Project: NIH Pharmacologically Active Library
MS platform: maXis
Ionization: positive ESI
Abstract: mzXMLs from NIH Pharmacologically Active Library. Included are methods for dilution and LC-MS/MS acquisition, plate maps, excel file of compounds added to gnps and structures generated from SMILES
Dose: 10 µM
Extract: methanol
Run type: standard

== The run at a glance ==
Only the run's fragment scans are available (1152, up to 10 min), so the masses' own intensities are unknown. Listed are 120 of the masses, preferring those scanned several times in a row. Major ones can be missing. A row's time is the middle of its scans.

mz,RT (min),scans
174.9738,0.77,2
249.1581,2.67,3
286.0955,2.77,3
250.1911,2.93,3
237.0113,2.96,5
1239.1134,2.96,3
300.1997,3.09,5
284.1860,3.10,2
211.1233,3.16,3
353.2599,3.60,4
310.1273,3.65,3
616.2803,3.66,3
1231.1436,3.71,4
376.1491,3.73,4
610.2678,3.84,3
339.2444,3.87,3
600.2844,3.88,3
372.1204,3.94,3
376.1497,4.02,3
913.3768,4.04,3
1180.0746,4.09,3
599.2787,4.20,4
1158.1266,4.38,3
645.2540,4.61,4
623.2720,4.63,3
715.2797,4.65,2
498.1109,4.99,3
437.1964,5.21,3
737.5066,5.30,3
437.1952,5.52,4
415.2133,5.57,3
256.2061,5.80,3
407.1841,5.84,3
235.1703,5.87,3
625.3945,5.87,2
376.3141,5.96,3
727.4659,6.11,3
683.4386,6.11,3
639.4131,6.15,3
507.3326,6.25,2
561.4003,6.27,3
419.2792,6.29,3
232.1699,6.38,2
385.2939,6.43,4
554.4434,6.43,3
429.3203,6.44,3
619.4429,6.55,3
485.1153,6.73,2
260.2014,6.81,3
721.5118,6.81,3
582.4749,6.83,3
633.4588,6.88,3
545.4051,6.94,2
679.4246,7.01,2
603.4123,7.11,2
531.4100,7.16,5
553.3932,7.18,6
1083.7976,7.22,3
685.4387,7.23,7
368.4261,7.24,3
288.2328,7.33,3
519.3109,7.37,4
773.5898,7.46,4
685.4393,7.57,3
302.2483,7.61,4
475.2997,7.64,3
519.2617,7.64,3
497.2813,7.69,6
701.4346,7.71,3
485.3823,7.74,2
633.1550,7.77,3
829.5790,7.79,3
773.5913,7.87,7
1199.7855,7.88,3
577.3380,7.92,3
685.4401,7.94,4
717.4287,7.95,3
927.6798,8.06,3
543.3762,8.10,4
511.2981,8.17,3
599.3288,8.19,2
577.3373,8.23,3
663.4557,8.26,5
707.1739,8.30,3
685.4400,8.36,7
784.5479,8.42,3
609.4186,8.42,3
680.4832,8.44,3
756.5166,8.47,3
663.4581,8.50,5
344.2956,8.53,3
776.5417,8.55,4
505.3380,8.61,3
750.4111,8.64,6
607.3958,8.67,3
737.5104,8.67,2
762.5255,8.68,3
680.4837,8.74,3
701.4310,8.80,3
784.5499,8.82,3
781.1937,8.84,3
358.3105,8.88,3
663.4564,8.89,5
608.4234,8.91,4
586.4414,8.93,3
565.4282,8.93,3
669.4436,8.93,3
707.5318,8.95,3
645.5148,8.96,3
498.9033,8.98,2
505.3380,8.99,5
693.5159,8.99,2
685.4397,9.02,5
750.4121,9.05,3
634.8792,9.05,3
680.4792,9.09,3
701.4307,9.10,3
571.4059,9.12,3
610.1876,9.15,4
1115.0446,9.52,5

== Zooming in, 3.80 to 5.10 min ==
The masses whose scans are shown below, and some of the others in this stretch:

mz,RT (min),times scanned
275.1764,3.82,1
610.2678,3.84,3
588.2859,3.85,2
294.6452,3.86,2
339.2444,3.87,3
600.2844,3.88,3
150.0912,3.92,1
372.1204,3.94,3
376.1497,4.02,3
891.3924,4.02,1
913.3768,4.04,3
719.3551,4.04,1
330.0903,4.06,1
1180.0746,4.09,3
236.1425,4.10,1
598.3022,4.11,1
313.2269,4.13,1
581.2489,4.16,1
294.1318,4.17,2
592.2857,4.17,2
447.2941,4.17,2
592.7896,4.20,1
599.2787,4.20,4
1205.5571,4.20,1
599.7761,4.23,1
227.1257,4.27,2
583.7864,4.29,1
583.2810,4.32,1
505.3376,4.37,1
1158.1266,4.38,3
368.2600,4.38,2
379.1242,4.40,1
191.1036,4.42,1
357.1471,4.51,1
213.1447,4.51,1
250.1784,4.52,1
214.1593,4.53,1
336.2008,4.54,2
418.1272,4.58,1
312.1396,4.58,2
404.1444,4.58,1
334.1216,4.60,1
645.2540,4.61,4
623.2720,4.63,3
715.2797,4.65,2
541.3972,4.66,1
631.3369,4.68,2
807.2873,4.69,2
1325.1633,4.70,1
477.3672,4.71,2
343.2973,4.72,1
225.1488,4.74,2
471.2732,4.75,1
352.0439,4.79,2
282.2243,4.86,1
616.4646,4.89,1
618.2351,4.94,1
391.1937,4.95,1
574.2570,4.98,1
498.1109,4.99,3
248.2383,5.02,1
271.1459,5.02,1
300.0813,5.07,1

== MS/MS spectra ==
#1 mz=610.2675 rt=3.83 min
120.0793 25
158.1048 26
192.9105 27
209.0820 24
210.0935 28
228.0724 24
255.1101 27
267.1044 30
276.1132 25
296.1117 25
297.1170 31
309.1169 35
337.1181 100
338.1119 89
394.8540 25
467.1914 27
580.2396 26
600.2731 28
Ion C32H37N5NaO6+, likely [M+Na]+ of C32H37N5O6; structure open. Another ion of the same compound would help confirm this. Estimated probability 0.71.
Peak assignments:
  210.0935: C6H13N5NaO2+
  267.1044: C9H16N4NaO4+

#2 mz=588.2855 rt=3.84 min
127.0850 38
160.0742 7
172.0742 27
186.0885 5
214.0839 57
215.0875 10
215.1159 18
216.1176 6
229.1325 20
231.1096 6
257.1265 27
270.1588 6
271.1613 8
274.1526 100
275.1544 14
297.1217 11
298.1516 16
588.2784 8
Elutes with scan 1, and together they fit one molecule, C32H37N5O6, as [M+Na]+ there and [M+H]+ here. So this ion is probably C32H38N5O6+.
Peak assignments:
  160.0742: C10H10NO+
  172.0742: C11H10NO+
  229.1325: C14H17N2O+
  270.1588: C16H20N3O+
  588.2784: C32H38N5O6+ precursor
Candidates for C32H37N5O6 [M+H]+, with the chance of each:
  34% CN1CC(C(=O)NC2(C)OC3(O)C4CCCN4C(=O)C(Cc4ccccc4)N3C2=O)CC2c3cccc(N)c3C(=O)CC21
  66% none of these

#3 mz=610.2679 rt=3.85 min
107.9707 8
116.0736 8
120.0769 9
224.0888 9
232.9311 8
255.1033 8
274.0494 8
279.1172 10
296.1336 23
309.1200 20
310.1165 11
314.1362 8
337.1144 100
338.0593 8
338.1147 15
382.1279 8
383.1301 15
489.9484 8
Ion formula probably C32H37N5NaO6+. Another ion of the same compound would help confirm this. Estimated probability 0.73.
Peak assignments:
  338.0593: C16H13NNaO6+

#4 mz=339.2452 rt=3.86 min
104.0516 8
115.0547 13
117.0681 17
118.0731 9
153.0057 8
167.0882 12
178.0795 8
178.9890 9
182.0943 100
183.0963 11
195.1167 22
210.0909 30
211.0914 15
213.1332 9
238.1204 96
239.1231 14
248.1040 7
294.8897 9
Ion C22H31N2O+, likely [M+H]+ of C22H30N2O; structure open. Estimated probability 0.72.
Peak assignments:
  115.0547: C9H7+
  117.0681: C9H9+
  182.0943: C13H12N+ (C9H19NO lost)
  195.1167: C15H15+ (C7H16N2O lost)
  210.0909: C14H12NO+ (C8H19N lost)
  238.1204: C16H16NO+ (C6H15N lost)
Candidates, with the chance of each:
  29% 4-[di(propan-2-yl)amino]-2,2-diphenylbutanamide, CC(C)N(CCC(C(N)=O)(c1ccccc1)c1ccccc1)C(C)C as [M+H]+
  12% (4-amino-4-oxo-3,3-diphenylbutyl)-triethylazanium, CC[N+](CC)(CC)CCC(C(N)=O)(c1ccccc1)c1ccccc1 as [M]+
  59% none of these

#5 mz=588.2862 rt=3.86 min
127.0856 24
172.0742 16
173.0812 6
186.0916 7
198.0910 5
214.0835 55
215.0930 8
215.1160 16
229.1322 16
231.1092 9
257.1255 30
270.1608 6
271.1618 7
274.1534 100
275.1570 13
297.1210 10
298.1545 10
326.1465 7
Comes out with scan 1, and together they fit one molecule, C32H37N5O6, as [M+Na]+ there and [M+H]+ here. The ion is then C32H38N5O6+.
Peak assignments:
  127.0856: C6H11N2O+
  172.0742: C11H10NO+
  186.0916: C12H12NO+
  198.0910: C13H12NO+
  215.1160: C13H15N2O+
  229.1322: C14H17N2O+
  231.1092: C8H15N4O4+
  270.1608: C16H20N3O+
  298.1545: C17H20N3O2+
Candidates for C32H37N5O6 [M+H]+, with the chance of each:
  34% CN1CC(C(=O)NC2(C)OC3(O)C4CCCN4C(=O)C(Cc4ccccc4)N3C2=O)CC2c3cccc(N)c3C(=O)CC21
  66% none of these

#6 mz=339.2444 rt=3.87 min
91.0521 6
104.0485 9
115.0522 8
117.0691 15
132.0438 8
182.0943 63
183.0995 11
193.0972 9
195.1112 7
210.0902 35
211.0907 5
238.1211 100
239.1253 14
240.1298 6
Ion C22H31N2O+, likely [M+H]+ of C22H30N2O; structure open. Estimated probability 0.74. Likely class: Benzene and substituted derivatives.
Peak assignments:
  91.0521: C7H7+
  104.0485: C7H6N+
  115.0522: C9H7+
  117.0691: C9H9+
  132.0438: C8H6NO+
  182.0943: C13H12N+ (C9H19NO lost)
  210.0902: C14H12NO+ (C8H19N lost)
  238.1211: C16H16NO+ (C6H15N lost)
Candidates, with the chance of each:
  29% 4-[di(propan-2-yl)amino]-2,2-diphenylbutanamide, CC(C)N(CCC(C(N)=O)(c1ccccc1)c1ccccc1)C(C)C as [M+H]+
  12% (4-amino-4-oxo-3,3-diphenylbutyl)-triethylazanium, CC[N+](CC)(CC)CCC(C(N)=O)(c1ccccc1)c1ccccc1 as [M]+
  59% none of these

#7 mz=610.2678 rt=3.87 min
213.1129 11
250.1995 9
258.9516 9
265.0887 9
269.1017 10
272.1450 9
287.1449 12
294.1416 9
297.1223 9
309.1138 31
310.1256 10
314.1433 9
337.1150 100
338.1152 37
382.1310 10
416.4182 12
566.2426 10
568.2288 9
Ion C32H37N5NaO6+, likely [M+Na]+ of C32H37N5O6; structure open. Another ion of the same compound would help confirm this. Estimated probability 0.71.
Peak assignments:
  265.0887: C9H14N4NaO4+

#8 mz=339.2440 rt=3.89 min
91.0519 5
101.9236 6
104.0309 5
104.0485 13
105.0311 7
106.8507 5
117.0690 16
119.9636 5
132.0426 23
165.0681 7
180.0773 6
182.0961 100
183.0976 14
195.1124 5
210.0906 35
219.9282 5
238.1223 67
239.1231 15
Ion C22H31N2O+, likely [M+H]+ of C22H30N2O; structure open. Estimated probability 0.73. Likely class: Benzene and substituted derivatives.
Peak assignments:
  104.0485: C7H6N+
  117.0690: C9H9+
  132.0426: C8H6NO+
  165.0681: C13H9+ (C9H22N2O lost)
  182.0961: C13H12N+ (C9H19NO lost)
  210.0906: C14H12NO+ (C8H19N lost)
  238.1223: C16H16NO+ (C6H15N lost)
Candidates, with the chance of each:
  29% 4-[di(propan-2-yl)amino]-2,2-diphenylbutanamide, CC(C)N(CCC(C(N)=O)(c1ccccc1)c1ccccc1)C(C)C as [M+H]+
  12% (4-amino-4-oxo-3,3-diphenylbutyl)-triethylazanium, CC[N+](CC)(CC)CCC(C(N)=O)(c1ccccc1)c1ccccc1 as [M]+
  59% none of these

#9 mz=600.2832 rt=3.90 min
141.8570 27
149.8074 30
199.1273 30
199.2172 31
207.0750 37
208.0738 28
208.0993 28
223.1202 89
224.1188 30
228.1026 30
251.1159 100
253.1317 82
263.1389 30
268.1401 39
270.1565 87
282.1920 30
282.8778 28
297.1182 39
Ion formula probably C33H38N5O6+. Estimated probability 0.57.
Peak assignments:
  199.2172: C12H27N2+
  207.0750: C10H11N2O3+
  208.0738: C14H10NO+
  224.1188: C14H14N3+
  228.1026: C14H14NO2+
  263.1389: C14H19N2O3+
  268.1401: C11H18N5O3+
  297.1182: C12H17N4O5+
Candidates for C33H37N5O6 [M+H]+, with the chance of each:
  45% CN1CC(C(=O)NC2(C)OC3(O)C4CCC(O)N4C(=O)C(Cc4ccccc4)N3C2=O)CC2c3cccc4[nH]cc(c34)CC21
  55% none of these

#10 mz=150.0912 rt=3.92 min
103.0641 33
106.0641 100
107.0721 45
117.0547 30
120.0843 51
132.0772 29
Ion C9H12NO+, likely [M+H]+ of C9H11NO; structure open. Estimated probability 0.83.
Peak assignments:
  106.0641: C7H8N+ (C2H4O lost)
Candidates for C9H11NO [M+H]+, with the chance of each:
  23% N-(2,4-Dimethylphenyl)formamide, Cc1ccc(NC=O)c(C)c1
  5% 3-Methyl-3,4-dihydro-2H-1,4-benzoxazine, CC1COc2ccccc2N1
  72% none of these

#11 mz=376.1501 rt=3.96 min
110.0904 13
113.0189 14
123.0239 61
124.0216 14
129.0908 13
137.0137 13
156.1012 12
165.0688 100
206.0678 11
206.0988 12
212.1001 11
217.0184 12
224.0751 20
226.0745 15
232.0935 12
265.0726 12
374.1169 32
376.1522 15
Tentatively Haloperidol, O=C(CCCN1CCC(O)(c2ccc(Cl)cc2)CC1)c1ccc(F)cc1 (C21H23ClFNO2, [M+H]+). Estimated probability 0.62. Likely class: Organooxygen compounds.
Peak assignments:
  129.0908: C7H13O2+
  137.0137: C8H6Cl+
  156.1012: C8H14NO2+
  206.0988: C12H13FNO+ (C9H11ClO lost)
  217.0184: C13H7ClF+ (C8H17NO2 lost)
Candidates for C21H23ClFNO2 [M+H]+, with the chance of each:
  62% Haloperidol, O=C(CCCN1CCC(O)(c2ccc(Cl)cc2)CC1)c1ccc(F)cc1
  9% O=C(CCCN1CCC(O)(c2ccc(Cl)cc2)CC1)c1ccccc1F
  4% O=C(CCCN1CCC(O)(c2ccc(Cl)cc2)CC1)c1cccc(F)c1
  25% none of these

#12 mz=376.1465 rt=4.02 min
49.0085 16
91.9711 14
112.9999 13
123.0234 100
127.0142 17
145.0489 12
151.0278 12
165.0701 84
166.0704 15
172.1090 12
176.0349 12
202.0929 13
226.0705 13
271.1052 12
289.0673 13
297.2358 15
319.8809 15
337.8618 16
Tentatively Haloperidol, O=C(CCCN1CCC(O)(c2ccc(Cl)cc2)CC1)c1ccc(F)cc1 (C21H23ClFNO2, [M+H]+). Estimated probability 0.62. Likely class: Organooxygen compounds.
Peak assignments:
  91.9711: C2ClFN+
Candidates for C21H23ClFNO2 [M+H]+, with the chance of each:
  62% Haloperidol, O=C(CCCN1CCC(O)(c2ccc(Cl)cc2)CC1)c1ccc(F)cc1
  6% O=C(CCCN1CCC(O)(c2ccc(Cl)cc2)CC1)c1ccccc1F
  32% none of these

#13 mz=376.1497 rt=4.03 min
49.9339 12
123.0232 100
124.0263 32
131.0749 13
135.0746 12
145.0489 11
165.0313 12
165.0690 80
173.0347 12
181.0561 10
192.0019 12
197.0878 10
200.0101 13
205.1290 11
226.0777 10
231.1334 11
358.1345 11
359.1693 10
Tentatively Haloperidol, O=C(CCCN1CCC(O)(c2ccc(Cl)cc2)CC1)c1ccc(F)cc1 (C21H23ClFNO2, [M+H]+). Estimated probability 0.62. Likely class: Organooxygen compounds.
Peak assignments:
  173.0347: C8H10ClO2+
  192.0019: C10H4ClFN+ (C11H20O2 lost)
  226.0777: C12H14ClFN+ (C9H10O2 lost)
  358.1345: C21H22ClFNO+ (H2O lost)
Candidates for C21H23ClFNO2 [M+H]+, with the chance of each:
  62% Haloperidol, O=C(CCCN1CCC(O)(c2ccc(Cl)cc2)CC1)c1ccc(F)cc1
  20% O=C(CCCN1CCC(O)(c2ccc(Cl)cc2)CC1)c1ccccc1F
  18% none of these

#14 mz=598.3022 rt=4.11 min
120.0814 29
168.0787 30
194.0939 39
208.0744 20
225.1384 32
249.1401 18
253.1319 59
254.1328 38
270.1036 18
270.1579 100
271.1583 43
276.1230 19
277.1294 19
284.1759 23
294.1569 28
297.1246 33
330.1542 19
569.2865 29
Likely CCC1(NC(=O)C2CC3c4cccc5[nH]cc(c45)CC3N(C)C2)OC2(O)C3CCCN3C(=O)C(Cc3ccccc3)N2C1=O or a close isomer (C34H39N5O5, [M+H]+). Estimated probability 0.73.
Peak assignments:
  120.0814: C8H10N+
  168.0787: C12H10N+
  208.0744: C14H10NO+
  225.1384: C15H17N2+
  249.1401: C17H17N2+
  253.1319: C16H17N2O+
  270.1036: C18H12N3+
  277.1294: C13H17N4O3+
  284.1759: C17H22N3O+
  330.1542: C16H20N5O3+

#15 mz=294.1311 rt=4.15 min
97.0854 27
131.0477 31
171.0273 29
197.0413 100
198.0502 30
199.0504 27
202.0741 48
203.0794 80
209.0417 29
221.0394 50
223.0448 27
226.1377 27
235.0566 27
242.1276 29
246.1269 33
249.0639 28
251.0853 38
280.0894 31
Tentatively pimethixene, CN1CCC(=C2c3ccccc3Sc3ccccc32)CC1 (C19H19NS, [M+H]+). Estimated probability 0.62.
Peak assignments:
  171.0273: C11H7S+ (C8H13N lost)
  197.0413: C13H9S+ (C6H11N lost)
  209.0417: C14H9S+ (C5H11N lost)
  221.0394: C15H9S+ (C4H11N lost)
  235.0566: C16H11S+ (C3H9N lost)
  246.1269: C18H16N+ (CH4S lost)
  251.0853: C17H15S+ (C2H5N lost)
Candidates, with the chance of each:
  62% pimethixene, CN1CCC(=C2c3ccccc3Sc3ccccc32)CC1 as [M+H]+
  4% 10-Hydroxyketotifen, CN1CCC(=C2c3ccccc3CC(O)c3sccc32)CC1 as [M+H-H2O]+
  34% none of these

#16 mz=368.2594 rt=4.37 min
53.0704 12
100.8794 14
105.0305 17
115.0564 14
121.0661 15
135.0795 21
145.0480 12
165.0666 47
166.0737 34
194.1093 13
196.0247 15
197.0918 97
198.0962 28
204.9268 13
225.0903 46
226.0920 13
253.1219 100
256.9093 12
Ion formula probably C24H34NO2+. Much of the strong signal is not assigned to this ion.

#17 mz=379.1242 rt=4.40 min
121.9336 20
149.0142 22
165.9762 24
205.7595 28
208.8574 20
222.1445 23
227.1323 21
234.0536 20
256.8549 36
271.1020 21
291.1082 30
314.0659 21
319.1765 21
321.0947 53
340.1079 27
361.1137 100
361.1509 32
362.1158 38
Ion formula probably C17H17F6N2O+. This scan alone may not settle the call.

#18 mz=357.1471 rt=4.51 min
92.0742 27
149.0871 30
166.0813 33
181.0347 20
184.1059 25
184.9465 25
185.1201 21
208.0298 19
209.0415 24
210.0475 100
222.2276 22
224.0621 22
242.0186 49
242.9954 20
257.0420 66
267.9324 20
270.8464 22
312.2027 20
Tentatively Methiothepin, CSc1ccc2c(c1)C(N1CCN(C)CC1)Cc1ccccc1S2 (C20H24N2S2, [M+H]+). Much of the strong signal is not assigned to this ion.

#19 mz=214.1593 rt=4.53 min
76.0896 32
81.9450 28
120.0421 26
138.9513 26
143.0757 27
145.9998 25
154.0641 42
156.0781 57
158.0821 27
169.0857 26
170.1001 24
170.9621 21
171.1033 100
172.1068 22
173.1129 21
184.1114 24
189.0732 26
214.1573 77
Ion formula probably C15H20N+. This scan alone may not settle the call. Much of the strong signal is not assigned to this ion.

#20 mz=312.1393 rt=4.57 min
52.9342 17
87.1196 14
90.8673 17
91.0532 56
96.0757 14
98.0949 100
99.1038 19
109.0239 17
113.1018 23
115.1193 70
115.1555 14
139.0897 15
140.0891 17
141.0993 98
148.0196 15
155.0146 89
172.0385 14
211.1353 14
Ion formula probably C14H22N3O3S+. Another ion of the same compound would help confirm this.

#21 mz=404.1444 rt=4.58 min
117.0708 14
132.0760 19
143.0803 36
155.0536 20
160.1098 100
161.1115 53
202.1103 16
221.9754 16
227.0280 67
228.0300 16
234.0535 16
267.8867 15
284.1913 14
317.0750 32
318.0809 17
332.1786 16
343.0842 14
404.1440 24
[M+H]+ of C20H19F6NO, probably FC(F)(F)c1cc(COC2CCCNC2c2ccccc2)cc(C(F)(F)F)c1. Estimated probability 0.83.
Peak assignments:
  160.1098: C11H14N+
  161.1115: C9H15F2+
  227.0280: C9H5F6+ (C11H15NO lost)
  317.0750: C16H11F6+ (C4H9NO lost)
  404.1440: C20H20F6NO+ precursor
Candidates for C20H19F6NO [M+H]+, with the chance of each:
  83% FC(F)(F)c1cc(COC2CCCNC2c2ccccc2)cc(C(F)(F)F)c1
  6% NC1CCC(OCc2cc(C(F)(F)F)cc(C(F)(F)F)c2)C1c1ccccc1
  11% none of these

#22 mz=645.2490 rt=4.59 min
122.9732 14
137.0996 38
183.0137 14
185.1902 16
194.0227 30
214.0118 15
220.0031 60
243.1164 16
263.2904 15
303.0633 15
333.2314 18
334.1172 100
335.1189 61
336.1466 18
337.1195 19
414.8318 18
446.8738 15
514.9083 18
[2M+Na]+ of C14H21N3O3S: tolazamide, Cc1ccc(S(=O)(=O)NC(=O)NN2CCCCCC2)cc1. Another ion of the same compound would help confirm this. Estimated probability 0.93.
Peak assignments:
  185.1902: C12H25O+

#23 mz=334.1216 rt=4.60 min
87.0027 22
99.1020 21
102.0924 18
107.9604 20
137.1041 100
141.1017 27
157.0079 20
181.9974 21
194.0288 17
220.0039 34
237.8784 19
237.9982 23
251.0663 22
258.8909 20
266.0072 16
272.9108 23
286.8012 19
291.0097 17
Appears at about the same time as scan 22, and the two masses fit one molecule, C14H21N3O3S, as [2M+Na]+ there and [M+Na]+ here. [M+Na]+ of C14H21N3O3S: tolazamide, Cc1ccc(S(=O)(=O)NC(=O)NN2CCCCCC2)cc1. Estimated probability 1.00.
Peak assignments:
  87.0027: C2H3N2S+
  102.0924: C5H12NO+
  137.1041: C6H14N2Na+ (C8H7NO3S lost)
  141.1017: C7H13N2O+ (C7H8NNaO2S lost)
  181.9974: C4H5N3NaO2S+ (C10H16O lost)
  220.0039: C8H7NNaO3S+ (C6H14N2 lost)
Candidates for C14H21N3O3S [M+Na]+, with the chance of each:
  100% tolazamide, Cc1ccc(S(=O)(=O)NC(=O)NN2CCCCCC2)cc1
  0% none of these

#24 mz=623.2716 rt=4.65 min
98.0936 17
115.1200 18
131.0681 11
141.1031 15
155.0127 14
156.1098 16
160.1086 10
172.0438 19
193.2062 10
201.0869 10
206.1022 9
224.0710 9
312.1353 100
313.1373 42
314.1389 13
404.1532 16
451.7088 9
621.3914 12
Comes out with scan 22, and the two masses fit one molecule, C14H21N3O3S, as [2M+Na]+ there and [2M+H]+ here. [2M+H]+ of C14H21N3O3S, probably tolazamide, Cc1ccc(S(=O)(=O)NC(=O)NN2CCCCCC2)cc1. Another ion of the same compound would help confirm this. Estimated probability 0.70.
Peak assignments:
  141.1031: C7H13N2O+
  160.1086: C6H14N3O2+

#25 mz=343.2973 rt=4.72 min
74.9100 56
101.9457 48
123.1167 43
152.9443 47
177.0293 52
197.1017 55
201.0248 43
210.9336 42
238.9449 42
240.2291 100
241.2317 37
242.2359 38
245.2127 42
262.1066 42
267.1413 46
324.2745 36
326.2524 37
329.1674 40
Ion formula probably C19H39N2O3+. This scan alone may not settle the call. Much of the strong signal is not assigned to this ion.

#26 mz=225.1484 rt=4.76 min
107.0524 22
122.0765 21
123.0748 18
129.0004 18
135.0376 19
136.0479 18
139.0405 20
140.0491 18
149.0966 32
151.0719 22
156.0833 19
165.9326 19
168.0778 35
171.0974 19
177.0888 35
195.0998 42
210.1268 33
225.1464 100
Ion formula probably C13H21O3+. This scan alone may not settle the call. Much of the strong signal is not assigned to this ion.

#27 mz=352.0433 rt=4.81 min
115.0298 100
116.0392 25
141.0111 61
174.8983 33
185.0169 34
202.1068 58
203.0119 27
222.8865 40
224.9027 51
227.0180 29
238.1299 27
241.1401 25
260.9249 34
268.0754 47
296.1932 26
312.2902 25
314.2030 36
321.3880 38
Meloxicam, Cc1cnc(NC(=O)C2=C(O)c3ccccc3S(=O)(=O)N2C)s1 or a close isomer (C14H13N3O4S2, [M+H]+). Much of the strong signal is not assigned to this ion.

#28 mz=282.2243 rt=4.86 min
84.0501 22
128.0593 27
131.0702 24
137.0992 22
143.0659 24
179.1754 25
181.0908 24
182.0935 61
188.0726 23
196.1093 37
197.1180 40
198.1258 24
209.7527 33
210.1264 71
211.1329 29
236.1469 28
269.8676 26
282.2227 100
Ion formula probably C20H28N+. This scan alone may not settle the call. Much of the strong signal is not assigned to this ion.

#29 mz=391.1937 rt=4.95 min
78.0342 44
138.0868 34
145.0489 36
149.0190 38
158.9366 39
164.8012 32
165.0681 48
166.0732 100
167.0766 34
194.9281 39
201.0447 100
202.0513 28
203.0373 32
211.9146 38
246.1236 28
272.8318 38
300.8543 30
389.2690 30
Ion formula probably C25H28ClN2+. Much of the strong signal is not assigned to this ion.

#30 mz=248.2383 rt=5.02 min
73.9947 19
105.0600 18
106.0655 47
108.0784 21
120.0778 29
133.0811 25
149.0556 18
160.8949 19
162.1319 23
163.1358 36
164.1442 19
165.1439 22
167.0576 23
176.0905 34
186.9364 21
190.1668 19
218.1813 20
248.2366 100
Ion formula probably C17H30N+. Much of the strong signal is not assigned to this ion.

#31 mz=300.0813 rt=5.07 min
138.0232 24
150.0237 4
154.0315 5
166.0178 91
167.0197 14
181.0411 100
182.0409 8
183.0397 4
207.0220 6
[M+H]+ of C15H13N3O2S: Frentizole, COc1ccc2nc(NC(=O)Nc3ccccc3)sc2c1. Estimated probability 1.00.
Peak assignments:
  154.0315: C7H8NOS+ (C8H6N2O lost)
  207.0220: C9H7N2O2S+ (C6H7N lost)
Candidates for C15H13N3O2S [M+H]+, with the chance of each:
  100% Frentizole, COc1ccc2nc(NC(=O)Nc3ccccc3)sc2c1
  0% none of these

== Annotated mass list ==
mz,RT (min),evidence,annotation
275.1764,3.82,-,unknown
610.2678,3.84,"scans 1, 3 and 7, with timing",probably [M+Na]+ of the molecule that gives 588.2859 (C32H37N5O6)
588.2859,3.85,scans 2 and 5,probably C32H37N5O6 [M+H]+
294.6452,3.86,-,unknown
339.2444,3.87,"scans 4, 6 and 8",probably C22H30N2O [M+H]+
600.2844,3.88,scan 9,tentatively C33H38N5O6+
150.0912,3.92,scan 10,probably C9H11NO [M+H]+
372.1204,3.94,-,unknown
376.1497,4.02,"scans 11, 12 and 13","tentatively Haloperidol, C21H23ClFNO2 [M+H]+"
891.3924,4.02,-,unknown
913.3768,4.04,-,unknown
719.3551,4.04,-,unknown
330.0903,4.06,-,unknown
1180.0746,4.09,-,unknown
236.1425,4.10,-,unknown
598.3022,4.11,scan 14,"likely CCC1(NC(=O)C2CC3c4cccc5[nH]cc(c45)CC3N(C)C2)OC2(O)C3CCCN3C(=O)C(Cc3ccccc3)N2C1=O or an isomer, C34H39N5O5 [M+H]+"
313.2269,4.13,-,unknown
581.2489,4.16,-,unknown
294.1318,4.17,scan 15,"tentatively pimethixene, C19H19NS [M+H]+"
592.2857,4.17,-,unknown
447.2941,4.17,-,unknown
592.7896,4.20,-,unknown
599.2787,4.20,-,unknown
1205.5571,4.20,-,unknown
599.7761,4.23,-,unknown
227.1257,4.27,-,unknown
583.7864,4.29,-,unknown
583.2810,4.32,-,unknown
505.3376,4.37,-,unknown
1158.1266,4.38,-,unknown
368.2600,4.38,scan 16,tentatively C24H34NO2+ (the spectrum may be mixed)
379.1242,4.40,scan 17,tentatively C17H17F6N2O+
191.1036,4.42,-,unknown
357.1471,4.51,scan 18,"tentatively Methiothepin, C20H24N2S2 [M+H]+ (the spectrum may be mixed)"
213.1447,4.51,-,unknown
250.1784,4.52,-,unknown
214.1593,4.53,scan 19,tentatively C15H20N+ (the spectrum may be mixed)
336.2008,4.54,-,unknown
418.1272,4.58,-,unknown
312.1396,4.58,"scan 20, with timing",probably [M+H]+ of the molecule that gives 334.1216 (tolazamide)
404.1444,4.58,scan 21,"likely FC(F)(F)c1cc(COC2CCCNC2c2ccccc2)cc(C(F)(F)F)c1, C20H19F6NO [M+H]+"
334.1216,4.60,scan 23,"tolazamide, C14H21N3O3S [M+Na]+"
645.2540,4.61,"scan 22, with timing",probably [2M+Na]+ of the molecule that gives 334.1216 (tolazamide)
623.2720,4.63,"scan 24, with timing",probably [2M+H]+ of the molecule that gives 334.1216 (tolazamide)
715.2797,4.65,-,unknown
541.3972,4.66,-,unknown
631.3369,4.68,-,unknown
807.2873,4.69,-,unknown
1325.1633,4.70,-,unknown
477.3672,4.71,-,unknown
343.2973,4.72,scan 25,tentatively C19H39N2O3+ (the spectrum may be mixed)
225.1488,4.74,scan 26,tentatively C13H21O3+ (the spectrum may be mixed)
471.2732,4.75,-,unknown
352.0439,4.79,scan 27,"likely Meloxicam or an isomer, C14H13N3O4S2 [M+H]+ (the spectrum may be mixed)"
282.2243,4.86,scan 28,tentatively C20H28N+ (the spectrum may be mixed)
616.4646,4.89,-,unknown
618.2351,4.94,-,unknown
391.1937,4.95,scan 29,tentatively C25H28ClN2+ (the spectrum may be mixed)
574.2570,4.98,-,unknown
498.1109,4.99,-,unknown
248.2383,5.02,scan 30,tentatively C17H30N+ (the spectrum may be mixed)
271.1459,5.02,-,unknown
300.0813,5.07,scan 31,"Frentizole, C15H13N3O2S [M+H]+"

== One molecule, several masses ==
- At 3.85 min, 2 masses probably come from one molecule, C32H37N5O6: 588.2859 [M+H]+ and 610.2678 [M+Na]+.
- At 4.60 min, 4 masses probably come from one molecule, tolazamide (C14H21N3O3S): 334.1216 [M+Na]+, 312.1396 [M+H]+, 623.2720 [2M+H]+ and 645.2540 [2M+Na]+.